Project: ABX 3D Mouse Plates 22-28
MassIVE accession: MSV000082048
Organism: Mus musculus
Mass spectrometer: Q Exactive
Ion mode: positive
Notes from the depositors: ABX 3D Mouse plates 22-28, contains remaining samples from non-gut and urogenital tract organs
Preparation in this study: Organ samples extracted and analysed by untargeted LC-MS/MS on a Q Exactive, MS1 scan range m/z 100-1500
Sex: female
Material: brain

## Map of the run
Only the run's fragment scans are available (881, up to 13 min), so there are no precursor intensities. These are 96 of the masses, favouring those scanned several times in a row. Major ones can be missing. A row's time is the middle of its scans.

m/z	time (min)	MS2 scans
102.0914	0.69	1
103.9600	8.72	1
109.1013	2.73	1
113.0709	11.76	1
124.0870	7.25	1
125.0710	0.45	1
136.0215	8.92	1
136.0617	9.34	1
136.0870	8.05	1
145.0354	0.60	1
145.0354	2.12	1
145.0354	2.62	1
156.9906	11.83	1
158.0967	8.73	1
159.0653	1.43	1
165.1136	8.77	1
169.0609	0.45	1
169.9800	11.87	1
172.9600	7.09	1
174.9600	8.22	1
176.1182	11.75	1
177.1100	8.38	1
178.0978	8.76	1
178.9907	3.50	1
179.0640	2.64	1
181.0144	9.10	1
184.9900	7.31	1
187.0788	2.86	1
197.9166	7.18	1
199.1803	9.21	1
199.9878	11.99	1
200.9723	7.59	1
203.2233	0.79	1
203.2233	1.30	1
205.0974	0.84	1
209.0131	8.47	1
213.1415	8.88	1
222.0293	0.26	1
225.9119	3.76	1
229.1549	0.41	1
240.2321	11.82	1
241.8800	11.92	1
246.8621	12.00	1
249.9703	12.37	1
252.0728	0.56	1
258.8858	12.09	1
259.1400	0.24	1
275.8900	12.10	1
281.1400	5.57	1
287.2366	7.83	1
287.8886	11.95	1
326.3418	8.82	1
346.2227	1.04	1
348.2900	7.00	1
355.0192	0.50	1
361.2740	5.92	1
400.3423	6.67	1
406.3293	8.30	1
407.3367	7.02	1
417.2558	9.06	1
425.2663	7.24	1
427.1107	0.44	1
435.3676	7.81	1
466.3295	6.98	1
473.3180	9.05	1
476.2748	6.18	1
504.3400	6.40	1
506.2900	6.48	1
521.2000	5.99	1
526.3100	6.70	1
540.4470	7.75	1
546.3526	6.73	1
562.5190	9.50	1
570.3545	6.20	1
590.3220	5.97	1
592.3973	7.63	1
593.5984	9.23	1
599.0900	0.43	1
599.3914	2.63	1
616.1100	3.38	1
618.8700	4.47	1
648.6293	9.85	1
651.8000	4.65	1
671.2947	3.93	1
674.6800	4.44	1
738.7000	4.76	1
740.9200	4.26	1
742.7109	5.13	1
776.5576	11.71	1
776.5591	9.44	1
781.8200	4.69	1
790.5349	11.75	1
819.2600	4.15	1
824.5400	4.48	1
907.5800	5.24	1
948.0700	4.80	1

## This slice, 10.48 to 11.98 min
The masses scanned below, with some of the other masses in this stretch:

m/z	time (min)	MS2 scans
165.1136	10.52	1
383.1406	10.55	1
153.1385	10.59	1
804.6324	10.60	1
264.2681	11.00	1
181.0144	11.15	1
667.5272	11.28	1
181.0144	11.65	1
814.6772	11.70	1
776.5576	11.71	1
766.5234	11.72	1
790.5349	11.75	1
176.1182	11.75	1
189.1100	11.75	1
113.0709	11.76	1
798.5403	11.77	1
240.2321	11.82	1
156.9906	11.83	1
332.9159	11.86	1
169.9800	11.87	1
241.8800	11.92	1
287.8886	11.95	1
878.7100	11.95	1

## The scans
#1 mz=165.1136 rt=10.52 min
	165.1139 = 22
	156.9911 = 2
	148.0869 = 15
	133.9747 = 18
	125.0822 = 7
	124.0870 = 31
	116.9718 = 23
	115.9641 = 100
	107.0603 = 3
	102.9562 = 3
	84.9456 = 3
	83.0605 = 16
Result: Best ion formula, uncertain: C8H13N4+. A better scan would help confirm this. Much of the strong signal is not assigned to this ion.

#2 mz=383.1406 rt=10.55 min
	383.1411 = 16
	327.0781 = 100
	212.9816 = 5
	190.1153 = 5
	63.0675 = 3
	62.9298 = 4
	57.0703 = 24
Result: Best ion formula, uncertain: C22H24O4P+.
Peak formulas, by exact mass:
57.0703 = C4H9+
327.0781 = C18H16O4P+
383.1411 = C22H24O4P+ (precursor)

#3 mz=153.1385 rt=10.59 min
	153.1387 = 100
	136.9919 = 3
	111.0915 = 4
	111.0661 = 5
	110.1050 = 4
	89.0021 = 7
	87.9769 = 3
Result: Best ion formula, uncertain: C9H17N2+. A better scan would help confirm this.

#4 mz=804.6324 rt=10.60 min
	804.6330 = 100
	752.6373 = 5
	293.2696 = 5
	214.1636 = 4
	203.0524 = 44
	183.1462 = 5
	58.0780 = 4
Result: Likely the lipid HexCer 40:2;O2 (C46H87NO8, [M+Na]+).
Peak formulas, by exact mass:
203.0524 = C6H12NaO6+
804.6330 = C46H87NNaO8+ (precursor)

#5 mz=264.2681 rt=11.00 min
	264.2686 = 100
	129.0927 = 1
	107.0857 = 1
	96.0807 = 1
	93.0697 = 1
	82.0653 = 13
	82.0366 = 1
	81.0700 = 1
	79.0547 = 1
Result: Ion formula C18H34N+; adduct and structure open.
Peak formulas, by exact mass:
79.0547 = C6H7+
81.0700 = C6H9+
82.0653 = C5H8N+
93.0697 = C7H9+
96.0807 = C6H10N+
107.0857 = C8H11+
264.2686 = C18H34N+ (precursor)

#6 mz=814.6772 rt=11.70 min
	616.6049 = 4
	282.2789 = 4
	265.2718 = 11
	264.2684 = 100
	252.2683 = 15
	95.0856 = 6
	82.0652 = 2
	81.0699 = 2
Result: Lipid HexCer 41:1;O3 (C47H91NO9, [M+H]+); chains and positions are not fixed.
Peak formulas, by exact mass:
95.0856 = C7H11+
252.2683 = C17H34N+
264.2684 = C18H34N+
282.2789 = C18H36NO+

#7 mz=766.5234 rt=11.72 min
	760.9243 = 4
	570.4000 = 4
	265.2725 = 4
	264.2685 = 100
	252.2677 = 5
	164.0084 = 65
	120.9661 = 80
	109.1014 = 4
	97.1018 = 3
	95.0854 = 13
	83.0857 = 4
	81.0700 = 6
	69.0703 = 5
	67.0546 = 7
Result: By mass alone: 95.0854 C7H11+, 81.0700 C6H9+, 69.0703 C5H9+, 67.0546 C5H7+.

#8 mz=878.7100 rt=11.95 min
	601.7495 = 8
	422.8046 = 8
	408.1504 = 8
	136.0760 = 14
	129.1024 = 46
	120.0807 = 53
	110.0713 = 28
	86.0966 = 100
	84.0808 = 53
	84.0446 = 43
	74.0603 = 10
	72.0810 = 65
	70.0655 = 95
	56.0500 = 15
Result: By mass alone: 136.0760 C8H10NO+, 129.1024 C6H13N2O+, 120.0807 C8H10N+, 110.0713 C5H8N3+, 86.0966 C5H12N+, 84.0808 C5H10N+, 84.0446 C4H6NO+, 74.0603 C3H8NO+, 72.0810 C4H10N+, 70.0655 C4H8N+, 56.0500 C3H6N+. Commonly read as 120.0807 (phenylalanine immonium), 110.0713 (histidine immonium), 86.0966 (leucine or isoleucine immonium), though other structures fit.

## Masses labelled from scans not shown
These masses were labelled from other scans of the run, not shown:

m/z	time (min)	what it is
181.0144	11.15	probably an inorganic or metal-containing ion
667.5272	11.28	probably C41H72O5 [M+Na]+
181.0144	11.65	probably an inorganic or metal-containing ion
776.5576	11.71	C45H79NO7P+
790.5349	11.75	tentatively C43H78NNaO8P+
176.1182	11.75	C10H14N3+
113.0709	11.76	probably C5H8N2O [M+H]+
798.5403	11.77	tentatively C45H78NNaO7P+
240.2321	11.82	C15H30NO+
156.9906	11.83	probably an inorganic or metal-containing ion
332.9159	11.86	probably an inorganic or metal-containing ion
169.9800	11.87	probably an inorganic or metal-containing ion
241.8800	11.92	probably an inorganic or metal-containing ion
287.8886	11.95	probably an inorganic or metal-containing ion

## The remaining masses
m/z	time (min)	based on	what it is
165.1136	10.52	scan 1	tentatively C8H13N4+ (the spectrum may be mixed)
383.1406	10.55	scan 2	tentatively C22H24O4P+
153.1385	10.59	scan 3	tentatively C9H17N2+
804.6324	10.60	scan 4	likely HexCer 40:2;O2, C46H87NO8 [M+Na]+
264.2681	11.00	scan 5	C18H34N+
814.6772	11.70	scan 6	HexCer 41:1;O3, C47H91NO9 [M+H]+
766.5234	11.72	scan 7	unknown
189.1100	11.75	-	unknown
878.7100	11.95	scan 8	unknown